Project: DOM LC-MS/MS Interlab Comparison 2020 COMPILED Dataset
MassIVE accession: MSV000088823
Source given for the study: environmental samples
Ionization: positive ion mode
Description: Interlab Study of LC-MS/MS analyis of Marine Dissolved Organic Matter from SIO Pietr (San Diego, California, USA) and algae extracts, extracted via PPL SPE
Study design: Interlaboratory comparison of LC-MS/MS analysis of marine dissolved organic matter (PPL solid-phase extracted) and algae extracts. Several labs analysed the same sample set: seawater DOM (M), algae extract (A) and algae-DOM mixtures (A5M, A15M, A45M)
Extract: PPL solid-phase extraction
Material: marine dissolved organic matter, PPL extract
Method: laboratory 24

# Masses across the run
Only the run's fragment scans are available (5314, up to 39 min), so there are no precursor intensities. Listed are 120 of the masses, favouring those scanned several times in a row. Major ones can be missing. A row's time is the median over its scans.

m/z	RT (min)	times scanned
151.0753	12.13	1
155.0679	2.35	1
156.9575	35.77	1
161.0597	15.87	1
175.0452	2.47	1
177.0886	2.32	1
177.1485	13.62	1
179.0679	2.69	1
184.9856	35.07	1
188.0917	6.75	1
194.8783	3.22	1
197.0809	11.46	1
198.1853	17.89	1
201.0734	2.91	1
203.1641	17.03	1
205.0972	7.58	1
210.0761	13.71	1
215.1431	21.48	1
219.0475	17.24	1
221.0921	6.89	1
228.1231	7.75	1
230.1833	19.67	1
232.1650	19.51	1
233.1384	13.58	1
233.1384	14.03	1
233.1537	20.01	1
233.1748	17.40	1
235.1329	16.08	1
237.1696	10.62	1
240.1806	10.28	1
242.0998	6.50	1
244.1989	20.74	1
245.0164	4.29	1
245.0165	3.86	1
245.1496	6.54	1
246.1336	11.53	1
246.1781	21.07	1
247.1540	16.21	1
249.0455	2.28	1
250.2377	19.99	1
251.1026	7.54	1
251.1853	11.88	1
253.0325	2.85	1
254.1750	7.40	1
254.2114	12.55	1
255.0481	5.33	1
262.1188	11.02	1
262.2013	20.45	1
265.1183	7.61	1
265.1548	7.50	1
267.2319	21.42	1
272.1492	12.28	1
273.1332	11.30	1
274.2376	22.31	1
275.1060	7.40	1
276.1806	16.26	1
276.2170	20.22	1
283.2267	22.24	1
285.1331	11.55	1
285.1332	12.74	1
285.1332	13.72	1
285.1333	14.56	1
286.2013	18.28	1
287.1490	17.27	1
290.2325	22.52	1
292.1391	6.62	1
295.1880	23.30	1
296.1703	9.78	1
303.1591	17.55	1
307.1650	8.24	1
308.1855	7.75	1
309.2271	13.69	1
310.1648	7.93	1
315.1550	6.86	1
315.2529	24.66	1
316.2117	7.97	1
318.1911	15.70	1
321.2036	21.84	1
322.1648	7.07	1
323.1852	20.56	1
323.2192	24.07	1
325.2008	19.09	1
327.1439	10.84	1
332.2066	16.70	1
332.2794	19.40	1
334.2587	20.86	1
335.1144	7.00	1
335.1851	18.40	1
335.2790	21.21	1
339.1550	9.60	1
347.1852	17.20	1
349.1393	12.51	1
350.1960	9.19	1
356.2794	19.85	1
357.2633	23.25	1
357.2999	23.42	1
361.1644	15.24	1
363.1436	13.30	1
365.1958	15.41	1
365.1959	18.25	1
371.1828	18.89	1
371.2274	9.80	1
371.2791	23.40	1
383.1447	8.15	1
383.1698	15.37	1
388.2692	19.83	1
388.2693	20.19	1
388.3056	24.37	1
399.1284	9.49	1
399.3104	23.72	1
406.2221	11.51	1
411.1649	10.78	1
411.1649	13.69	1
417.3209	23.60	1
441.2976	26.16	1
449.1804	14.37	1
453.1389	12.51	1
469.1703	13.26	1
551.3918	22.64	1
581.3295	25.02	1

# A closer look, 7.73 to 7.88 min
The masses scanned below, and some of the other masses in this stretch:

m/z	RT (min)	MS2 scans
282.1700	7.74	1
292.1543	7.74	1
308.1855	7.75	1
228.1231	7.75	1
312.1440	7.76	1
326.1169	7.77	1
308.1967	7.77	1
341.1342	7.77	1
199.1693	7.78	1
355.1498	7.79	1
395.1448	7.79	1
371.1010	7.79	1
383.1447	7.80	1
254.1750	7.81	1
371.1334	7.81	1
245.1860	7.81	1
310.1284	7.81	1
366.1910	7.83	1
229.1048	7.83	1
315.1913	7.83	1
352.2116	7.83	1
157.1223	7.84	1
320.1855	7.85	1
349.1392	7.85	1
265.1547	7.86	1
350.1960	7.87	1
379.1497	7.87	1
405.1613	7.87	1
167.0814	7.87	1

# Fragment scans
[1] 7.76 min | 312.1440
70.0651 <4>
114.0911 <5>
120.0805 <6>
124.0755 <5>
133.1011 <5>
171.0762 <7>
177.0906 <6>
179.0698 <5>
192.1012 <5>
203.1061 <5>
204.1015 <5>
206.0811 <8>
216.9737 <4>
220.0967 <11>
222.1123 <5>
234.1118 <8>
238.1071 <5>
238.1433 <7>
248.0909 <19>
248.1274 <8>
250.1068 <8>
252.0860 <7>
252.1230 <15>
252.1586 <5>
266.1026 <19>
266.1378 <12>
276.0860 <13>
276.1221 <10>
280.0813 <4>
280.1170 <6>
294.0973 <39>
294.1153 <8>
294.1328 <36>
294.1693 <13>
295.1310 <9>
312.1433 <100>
Likely formula C15H21NO6 ([M+H]+, ion C15H22NO6+).
Assigned peaks: 70.0651: C4H8N+; 114.0911: C6H12NO+; 120.0805: C8H10N+; 124.0755: C7H10NO+; 133.1011: C10H13+; 177.0906: C11H13O2+; 179.0698: C10H11O3+; 192.1012: C11H14NO2+; 203.1061: C13H15O2+; 204.1015: C12H14NO2+; 206.0811: C11H12NO3+; 220.0967: C12H14NO3+; 222.1123: C12H16NO3+; 234.1118: C13H16NO3+; 238.1071: C12H16NO4+; 238.1433: C13H20NO3+; 248.1274: C14H18NO3+; 250.1068: C13H16NO4+; 252.0860: C12H14NO5+; 252.1230: C13H18NO4+; 266.1026: C13H16NO5+; 294.1328: C15H20NO5+; 312.1433: C15H22NO6+ (precursor)
Candidates for C15H21NO6 [M+H]+, with the chance of each: Domoic acid, CC(=CC=CC(C)C(=O)O)C1CNC(C(=O)O)C1CC(=O)O, p=0.39; not listed, p=0.61

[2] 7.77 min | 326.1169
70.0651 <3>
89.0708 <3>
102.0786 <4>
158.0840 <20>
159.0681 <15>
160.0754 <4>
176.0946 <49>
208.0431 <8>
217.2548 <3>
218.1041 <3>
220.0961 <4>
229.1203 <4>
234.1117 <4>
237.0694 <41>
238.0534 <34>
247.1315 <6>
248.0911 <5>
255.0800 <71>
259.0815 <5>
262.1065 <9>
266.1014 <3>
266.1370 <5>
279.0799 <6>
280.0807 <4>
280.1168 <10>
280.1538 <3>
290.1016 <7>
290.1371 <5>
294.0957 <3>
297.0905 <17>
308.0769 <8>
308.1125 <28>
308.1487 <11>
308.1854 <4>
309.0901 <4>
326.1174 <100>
Likely formula C14H19N3O4S ([M+H]+, ion C14H20N3O4S+).
Assigned peaks: 70.0651: C4H8N+; 89.0708: C3H9N2O+; 158.0840: C10H10N2+•; 159.0681: C10H9NO+•; 160.0754: C10H10NO+; 176.0946: C10H12N2O+•; 208.0431: C10H10NO2S+; 220.0961: C12H14NO3+; 234.1117: C13H16NO3+; 237.0694: C11H13N2O2S+; 238.0534: C11H12NO3S+; 248.0911: C13H14NO4+; 255.0800: C11H15N2O3S+; 279.0799: C13H15N2O3S+; 297.0905: C13H17N2O4S+; 309.0901: C14H17N2O4S+; 326.1174: C14H20N3O4S+ (precursor)

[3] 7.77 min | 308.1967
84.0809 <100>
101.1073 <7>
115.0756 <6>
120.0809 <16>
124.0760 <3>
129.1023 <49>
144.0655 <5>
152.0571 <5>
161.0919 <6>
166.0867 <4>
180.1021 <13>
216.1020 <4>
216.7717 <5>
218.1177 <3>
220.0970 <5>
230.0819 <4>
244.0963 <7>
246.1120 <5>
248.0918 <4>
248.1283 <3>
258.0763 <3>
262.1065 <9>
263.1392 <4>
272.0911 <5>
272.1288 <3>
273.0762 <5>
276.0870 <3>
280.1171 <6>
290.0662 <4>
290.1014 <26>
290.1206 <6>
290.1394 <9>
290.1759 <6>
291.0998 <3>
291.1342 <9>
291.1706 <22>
Likely formula C16H25N3O3 ([M+H]+, ion C16H26N3O3+). Class: Carboxylic acids and derivatives.
Assigned peaks: 84.0809: C5H10N+; 101.1073: C5H13N2+; 115.0756: C6H11O2+; 120.0809: C8H10N+; 129.1023: C6H13N2O+; 144.0655: C6H10NO3+; 161.0919: C6H13N2O3+; 180.1021: C10H14NO2+; 216.1020: C13H14NO2+; 220.0970: C12H14NO3+; 291.1706: C16H23N2O3+
Candidates for C16H25N3O3 [M+H]+, with the chance of each: COC(=O)C(Cc1ccccc1)NC(=O)C(N)CCCCN, p=0.44; 2-[[(2R)-2,6-diaminohexanoyl]amino]-4-phenylbutanoic acid, NCCCCC(N)C(=O)NC(CCc1ccccc1)C(=O)O, p=0.03; not listed, p=0.53

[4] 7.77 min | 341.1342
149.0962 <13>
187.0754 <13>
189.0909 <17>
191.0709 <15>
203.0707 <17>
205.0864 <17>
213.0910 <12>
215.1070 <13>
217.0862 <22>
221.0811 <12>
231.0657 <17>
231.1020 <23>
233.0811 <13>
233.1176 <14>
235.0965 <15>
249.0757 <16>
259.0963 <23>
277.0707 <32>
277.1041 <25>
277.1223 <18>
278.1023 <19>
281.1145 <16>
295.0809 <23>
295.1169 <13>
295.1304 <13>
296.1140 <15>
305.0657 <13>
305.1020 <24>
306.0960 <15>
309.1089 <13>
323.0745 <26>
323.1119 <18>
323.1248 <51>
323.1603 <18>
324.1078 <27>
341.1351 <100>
Ion formula probably C15H21N2O7+.
Assigned peaks: 149.0962: C10H13O+; 187.0754: C12H11O2+; 189.0909: C12H13O2+; 191.0709: C11H11O3+; 203.0707: C12H11O3+; 205.0864: C12H13O3+; 213.0910: C14H13O2+; 215.1070: C14H15O2+; 217.0862: C13H13O3+; 221.0811: C12H13O4+; 231.0657: C13H11O4+; 231.1020: C14H15O3+; 233.0811: C13H13O4+; 233.1176: C14H17O3+; 235.0965: C13H15O4+; 249.0757: C13H13O5+; 277.0707: C14H13O6+; 277.1041: C10H17N2O7+; 278.1023: C14H16NO5+; 295.0809: C14H15O7+; 296.1140: C14H18NO6+; 309.1089: C14H17N2O6+; 323.1248: C15H19N2O6+; 324.1078: C15H18NO7+; 341.1351: C15H21N2O7+ (precursor)

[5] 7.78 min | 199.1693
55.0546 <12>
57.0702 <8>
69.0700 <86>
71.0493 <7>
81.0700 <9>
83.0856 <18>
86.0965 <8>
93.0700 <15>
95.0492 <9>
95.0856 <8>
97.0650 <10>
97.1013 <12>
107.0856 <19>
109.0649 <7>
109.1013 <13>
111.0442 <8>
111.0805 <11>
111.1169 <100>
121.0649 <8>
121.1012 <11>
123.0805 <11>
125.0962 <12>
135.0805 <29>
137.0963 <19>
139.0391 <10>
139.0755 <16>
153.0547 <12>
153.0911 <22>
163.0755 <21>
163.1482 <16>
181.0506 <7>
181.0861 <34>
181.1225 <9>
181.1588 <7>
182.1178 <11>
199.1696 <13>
[M+H]+ of C12H22O2; best candidate, uncertain: 5-Dodecanolide, CCCCCCCC1CCCC(=O)O1. Class: Lactones.
Assigned peaks: 55.0546: C4H7+; 57.0702: C4H9+; 69.0700: C5H9+; 71.0493: C4H7O+; 81.0700: C6H9+; 83.0856: C6H11+; 93.0700: C7H9+; 95.0492: C6H7O+; 95.0856: C7H11+; 97.0650: C6H9O+; 97.1013: C7H13+; 107.0856: C8H11+; 109.0649: C7H9O+; 109.1013: C8H13+; 111.0805: C7H11O+; 111.1169: C8H15+; 121.1012: C9H13+; 125.0962: C8H13O+; 137.0963: C9H13O+; 163.1482: C12H19+; 181.1588: C12H21O+; 199.1696: C12H23O2+ (precursor)
Candidates for C12H22O2 [M+H]+, with the chance of each: 5-Dodecanolide, CCCCCCCC1CCCC(=O)O1, p=0.56; not listed, p=0.44

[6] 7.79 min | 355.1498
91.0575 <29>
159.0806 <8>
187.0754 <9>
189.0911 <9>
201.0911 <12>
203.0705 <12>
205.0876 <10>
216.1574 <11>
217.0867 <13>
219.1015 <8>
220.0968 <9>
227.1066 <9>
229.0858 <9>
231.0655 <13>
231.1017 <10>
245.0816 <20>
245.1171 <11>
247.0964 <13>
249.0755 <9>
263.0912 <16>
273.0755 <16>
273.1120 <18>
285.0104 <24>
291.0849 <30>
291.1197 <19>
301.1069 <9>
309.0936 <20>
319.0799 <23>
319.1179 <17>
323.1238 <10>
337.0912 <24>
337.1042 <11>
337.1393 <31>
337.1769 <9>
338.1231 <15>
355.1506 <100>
Ion formula probably C16H23N2O7+. Another ion of the same compound would help confirm this.
Assigned peaks: 159.0806: C11H11O+; 187.0754: C12H11O2+; 189.0911: C12H13O2+; 201.0911: C13H13O2+; 203.0705: C12H11O3+; 217.0867: C13H13O3+; 219.1015: C13H15O3+; 220.0968: C12H14NO3+; 227.1066: C15H15O2+; 229.0858: C14H13O3+; 231.0655: C13H11O4+; 231.1017: C14H15O3+; 245.0816: C14H13O4+; 245.1171: C15H17O3+; 247.0964: C14H15O4+; 249.0755: C13H13O5+; 263.0912: C14H15O5+; 273.0755: C15H13O5+; 291.1197: C11H19N2O7+; 323.1238: C15H19N2O6+; 337.1393: C16H21N2O6+; 338.1231: C16H20NO7+; 355.1506: C16H23N2O7+ (precursor)

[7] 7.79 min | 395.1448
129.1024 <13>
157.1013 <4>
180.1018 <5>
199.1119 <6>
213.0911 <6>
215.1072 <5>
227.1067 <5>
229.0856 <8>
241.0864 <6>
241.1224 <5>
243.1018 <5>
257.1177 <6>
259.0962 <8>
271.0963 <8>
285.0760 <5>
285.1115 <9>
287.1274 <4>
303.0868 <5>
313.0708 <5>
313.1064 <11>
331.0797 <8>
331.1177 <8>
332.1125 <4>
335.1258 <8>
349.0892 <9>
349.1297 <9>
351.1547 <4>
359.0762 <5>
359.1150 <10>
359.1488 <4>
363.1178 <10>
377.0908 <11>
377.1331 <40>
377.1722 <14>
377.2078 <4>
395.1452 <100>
Ion formula C18H23N2O8+; adduct and structure open. This scan alone may not settle the call.

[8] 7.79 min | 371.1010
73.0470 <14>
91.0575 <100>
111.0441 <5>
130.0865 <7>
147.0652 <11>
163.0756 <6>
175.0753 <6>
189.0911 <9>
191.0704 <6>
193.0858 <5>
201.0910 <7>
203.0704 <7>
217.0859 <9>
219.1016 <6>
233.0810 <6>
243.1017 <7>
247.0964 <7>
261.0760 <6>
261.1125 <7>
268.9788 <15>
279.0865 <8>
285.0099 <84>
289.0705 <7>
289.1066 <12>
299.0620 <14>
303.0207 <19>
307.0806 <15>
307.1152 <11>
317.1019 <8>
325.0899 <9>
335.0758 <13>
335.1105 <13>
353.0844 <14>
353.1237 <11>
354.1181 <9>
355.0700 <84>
Likely siloxane background ion.

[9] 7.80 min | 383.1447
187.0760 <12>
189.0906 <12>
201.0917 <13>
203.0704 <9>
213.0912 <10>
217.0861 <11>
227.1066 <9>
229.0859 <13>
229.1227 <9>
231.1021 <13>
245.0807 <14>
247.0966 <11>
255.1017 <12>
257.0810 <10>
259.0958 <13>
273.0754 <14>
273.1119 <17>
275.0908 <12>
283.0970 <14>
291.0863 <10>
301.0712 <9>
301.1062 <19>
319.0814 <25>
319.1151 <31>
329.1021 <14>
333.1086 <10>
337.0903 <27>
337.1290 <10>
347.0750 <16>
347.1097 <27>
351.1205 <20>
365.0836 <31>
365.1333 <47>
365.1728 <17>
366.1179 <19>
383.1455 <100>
Ion formula probably C17H23N2O8+. This scan alone may not settle the call.
Assigned peaks: 187.0760: C12H11O2+; 189.0906: C12H13O2+; 201.0917: C13H13O2+; 203.0704: C12H11O3+; 213.0912: C14H13O2+; 217.0861: C13H13O3+; 227.1066: C15H15O2+; 229.0859: C14H13O3+; 229.1227: C15H17O2+; 231.1021: C14H15O3+; 245.0807: C14H13O4+; 247.0966: C14H15O4+; 255.1017: C16H15O3+; 257.0810: C15H13O4+; 259.0958: C15H15O4+; 273.0754: C15H13O5+; 273.1119: C16H17O4+; 275.0908: C15H15O5+; 291.0863: C15H15O6+; 301.0712: C16H13O6+; 319.0814: C16H15O7+; 333.1086: C16H17N2O6+; 366.1179: C17H20NO8+; 383.1455: C17H23N2O8+ (precursor)

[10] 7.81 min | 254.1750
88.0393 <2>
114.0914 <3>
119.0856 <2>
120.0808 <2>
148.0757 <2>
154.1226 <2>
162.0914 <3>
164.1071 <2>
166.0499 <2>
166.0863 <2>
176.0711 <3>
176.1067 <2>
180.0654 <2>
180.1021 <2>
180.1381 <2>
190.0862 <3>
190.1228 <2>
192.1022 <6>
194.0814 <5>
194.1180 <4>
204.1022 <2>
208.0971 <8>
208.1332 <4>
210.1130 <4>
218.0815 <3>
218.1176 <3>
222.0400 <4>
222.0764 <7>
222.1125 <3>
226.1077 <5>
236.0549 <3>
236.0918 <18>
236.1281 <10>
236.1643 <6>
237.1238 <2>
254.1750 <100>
Ion formula probably C14H24NO3+. Another ion of the same compound would help confirm this.

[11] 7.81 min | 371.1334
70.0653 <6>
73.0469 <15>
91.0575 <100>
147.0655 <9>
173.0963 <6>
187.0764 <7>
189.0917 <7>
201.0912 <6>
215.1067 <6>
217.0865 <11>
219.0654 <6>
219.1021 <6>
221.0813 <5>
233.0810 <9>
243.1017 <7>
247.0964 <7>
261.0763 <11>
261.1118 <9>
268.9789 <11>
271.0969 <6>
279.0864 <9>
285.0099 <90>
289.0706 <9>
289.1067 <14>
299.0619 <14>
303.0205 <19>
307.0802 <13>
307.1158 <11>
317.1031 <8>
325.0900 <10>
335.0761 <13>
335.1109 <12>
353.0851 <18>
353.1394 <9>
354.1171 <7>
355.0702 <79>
Likely siloxane background ion.

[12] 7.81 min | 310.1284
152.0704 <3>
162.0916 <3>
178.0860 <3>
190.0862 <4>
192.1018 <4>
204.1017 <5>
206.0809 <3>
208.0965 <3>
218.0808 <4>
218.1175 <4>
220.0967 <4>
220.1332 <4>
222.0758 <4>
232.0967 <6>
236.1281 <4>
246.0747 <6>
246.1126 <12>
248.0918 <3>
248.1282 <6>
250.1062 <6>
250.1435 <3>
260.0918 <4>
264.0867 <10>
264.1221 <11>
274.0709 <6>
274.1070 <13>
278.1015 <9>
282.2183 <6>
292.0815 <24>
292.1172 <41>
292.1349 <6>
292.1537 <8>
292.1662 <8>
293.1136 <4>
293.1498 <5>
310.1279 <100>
Likely formula C15H19NO6 ([M+H]+, ion C15H20NO6+).

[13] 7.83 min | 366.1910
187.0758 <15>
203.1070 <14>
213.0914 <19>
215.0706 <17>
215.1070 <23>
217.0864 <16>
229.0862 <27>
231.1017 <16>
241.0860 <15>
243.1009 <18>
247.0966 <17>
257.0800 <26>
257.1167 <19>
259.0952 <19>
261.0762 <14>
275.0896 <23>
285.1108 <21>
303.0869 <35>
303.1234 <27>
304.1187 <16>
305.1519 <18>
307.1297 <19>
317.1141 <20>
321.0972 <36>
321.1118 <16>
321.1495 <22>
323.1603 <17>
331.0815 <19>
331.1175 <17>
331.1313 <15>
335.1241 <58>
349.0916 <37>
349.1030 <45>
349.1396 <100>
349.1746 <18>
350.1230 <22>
Likely formula C19H24O6 ([M+NH4]+, ion C19H28NO6+). Much of the strong signal is not assigned to this ion.

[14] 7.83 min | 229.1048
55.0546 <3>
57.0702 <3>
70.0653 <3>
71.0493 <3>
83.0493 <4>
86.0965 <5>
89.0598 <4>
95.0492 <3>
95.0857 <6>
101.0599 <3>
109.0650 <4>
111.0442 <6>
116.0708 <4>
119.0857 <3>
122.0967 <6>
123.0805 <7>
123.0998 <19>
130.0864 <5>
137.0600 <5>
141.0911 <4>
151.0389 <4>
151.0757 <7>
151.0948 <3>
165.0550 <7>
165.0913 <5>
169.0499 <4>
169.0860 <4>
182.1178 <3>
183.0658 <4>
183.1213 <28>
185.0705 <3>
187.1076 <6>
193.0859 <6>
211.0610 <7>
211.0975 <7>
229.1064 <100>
Fragments with one fitting formula: 169.0499 C8H9O4+, 122.0967 C8H12N+, 119.0857 C9H11+, 101.0599 C5H9O2+, 89.0598 C4H9O2+, 86.0965 C5H12N+, 71.0493 C4H7O+, 70.0653 C4H8N+, 57.0702 C4H9+, 55.0546 C4H7+. No confident formula. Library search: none.

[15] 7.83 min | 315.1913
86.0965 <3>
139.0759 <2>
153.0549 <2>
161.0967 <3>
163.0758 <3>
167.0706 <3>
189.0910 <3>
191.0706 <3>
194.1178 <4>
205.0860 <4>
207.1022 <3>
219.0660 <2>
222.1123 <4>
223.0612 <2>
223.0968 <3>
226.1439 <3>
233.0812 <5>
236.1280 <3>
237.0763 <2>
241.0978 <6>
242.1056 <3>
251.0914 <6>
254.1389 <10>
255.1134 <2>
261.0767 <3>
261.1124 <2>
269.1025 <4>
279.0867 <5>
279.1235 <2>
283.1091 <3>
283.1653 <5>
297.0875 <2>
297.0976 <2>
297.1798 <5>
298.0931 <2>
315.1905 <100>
Mass differences fit H2O to 297.1798, CH4O to 283.1653. Fragments with one fitting formula: 167.0706 C9H11O3+, 153.0549 C8H9O3+, 139.0759 C8H11O2+, 86.0965 C5H12N+. No confident formula. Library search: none.

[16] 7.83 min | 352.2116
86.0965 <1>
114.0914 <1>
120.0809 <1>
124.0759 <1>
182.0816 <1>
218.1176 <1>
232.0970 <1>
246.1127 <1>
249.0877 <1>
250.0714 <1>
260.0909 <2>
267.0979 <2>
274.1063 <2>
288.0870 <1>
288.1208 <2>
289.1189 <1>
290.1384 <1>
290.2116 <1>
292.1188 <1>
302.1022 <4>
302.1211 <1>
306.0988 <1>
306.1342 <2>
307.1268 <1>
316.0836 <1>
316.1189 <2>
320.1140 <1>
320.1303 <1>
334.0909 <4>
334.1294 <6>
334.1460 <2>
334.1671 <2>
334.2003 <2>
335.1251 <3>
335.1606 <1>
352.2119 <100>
Ion formula probably C19H30NO5+. Another ion of the same compound would help confirm this.

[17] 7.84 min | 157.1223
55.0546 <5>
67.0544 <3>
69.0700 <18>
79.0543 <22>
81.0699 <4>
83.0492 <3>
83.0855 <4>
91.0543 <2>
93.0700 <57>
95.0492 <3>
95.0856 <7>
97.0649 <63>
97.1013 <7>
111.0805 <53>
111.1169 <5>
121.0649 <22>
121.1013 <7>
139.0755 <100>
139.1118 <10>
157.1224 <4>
Likely formula C9H16O2 ([M+H]+, ion C9H17O2+).
Assigned peaks: 55.0546: C4H7+; 69.0700: C5H9+; 79.0543: C6H7+; 81.0699: C6H9+; 93.0700: C7H9+; 95.0856: C7H11+; 97.0649: C6H9O+; 97.1013: C7H13+; 111.0805: C7H11O+; 111.1169: C8H15+; 121.1013: C9H13+; 139.1118: C9H15O+; 157.1224: C9H17O2+ (precursor)

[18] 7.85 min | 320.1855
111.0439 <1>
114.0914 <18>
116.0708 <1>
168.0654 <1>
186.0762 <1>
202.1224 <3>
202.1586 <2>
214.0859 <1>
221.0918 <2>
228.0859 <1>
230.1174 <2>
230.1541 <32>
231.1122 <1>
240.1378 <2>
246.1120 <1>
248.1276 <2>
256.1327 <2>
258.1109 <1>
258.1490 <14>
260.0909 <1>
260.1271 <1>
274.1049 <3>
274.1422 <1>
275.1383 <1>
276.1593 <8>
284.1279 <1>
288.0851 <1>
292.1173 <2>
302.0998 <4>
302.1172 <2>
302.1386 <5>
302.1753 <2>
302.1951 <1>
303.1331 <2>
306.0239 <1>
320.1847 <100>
Ion formula C18H26NO4+; adduct and structure open.
Assigned peaks: 114.0914: C6H12NO+; 202.1224: C13H16NO+; 202.1586: C14H20N+; 230.1174: C14H16NO2+; 230.1541: C15H20NO+; 240.1378: C16H18NO+; 248.1276: C14H18NO3+; 256.1327: C16H18NO2+; 258.1490: C16H20NO2+; 276.1593: C16H22NO3+; 302.1753: C18H24NO3+; 320.1847: C18H26NO4+ (precursor)

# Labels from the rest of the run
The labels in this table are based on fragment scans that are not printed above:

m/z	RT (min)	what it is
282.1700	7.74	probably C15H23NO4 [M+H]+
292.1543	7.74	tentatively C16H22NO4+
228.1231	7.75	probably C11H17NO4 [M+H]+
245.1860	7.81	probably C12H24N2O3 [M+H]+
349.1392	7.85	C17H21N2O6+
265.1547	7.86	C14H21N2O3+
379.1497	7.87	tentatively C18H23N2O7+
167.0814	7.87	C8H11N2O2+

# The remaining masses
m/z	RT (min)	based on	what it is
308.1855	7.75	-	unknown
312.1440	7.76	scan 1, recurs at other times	probably C15H21NO6 [M+H]+ (perhaps background, or a peak's tail)
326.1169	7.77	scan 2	probably C14H19N3O4S [M+H]+
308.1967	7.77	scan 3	probably C16H25N3O3 [M+H]+
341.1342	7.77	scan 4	tentatively C15H21N2O7+
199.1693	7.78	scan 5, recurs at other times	tentatively 5-Dodecanolide, C12H22O2 [M+H]+ (perhaps background, or a peak's tail)
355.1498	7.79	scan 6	tentatively C16H23N2O7+
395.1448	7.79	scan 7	probably C18H23N2O8+
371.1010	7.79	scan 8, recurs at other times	probably a siloxane background ion (perhaps background, or a peak's tail)
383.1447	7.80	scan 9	tentatively C17H23N2O8+
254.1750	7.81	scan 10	tentatively C14H24NO3+
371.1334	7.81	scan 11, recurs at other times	probably a siloxane background ion (perhaps background, or a peak's tail)
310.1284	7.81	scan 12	probably C15H19NO6 [M+H]+
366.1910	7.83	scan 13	probably C19H24O6 [M+NH4]+ (the spectrum may be mixed)
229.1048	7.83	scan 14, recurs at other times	unknown (perhaps background, or a peak's tail)
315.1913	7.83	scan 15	unknown
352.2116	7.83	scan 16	tentatively C19H30NO5+
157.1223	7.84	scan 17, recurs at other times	probably C9H16O2 [M+H]+ (perhaps background, or a peak's tail)
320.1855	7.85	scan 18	C18H26NO4+
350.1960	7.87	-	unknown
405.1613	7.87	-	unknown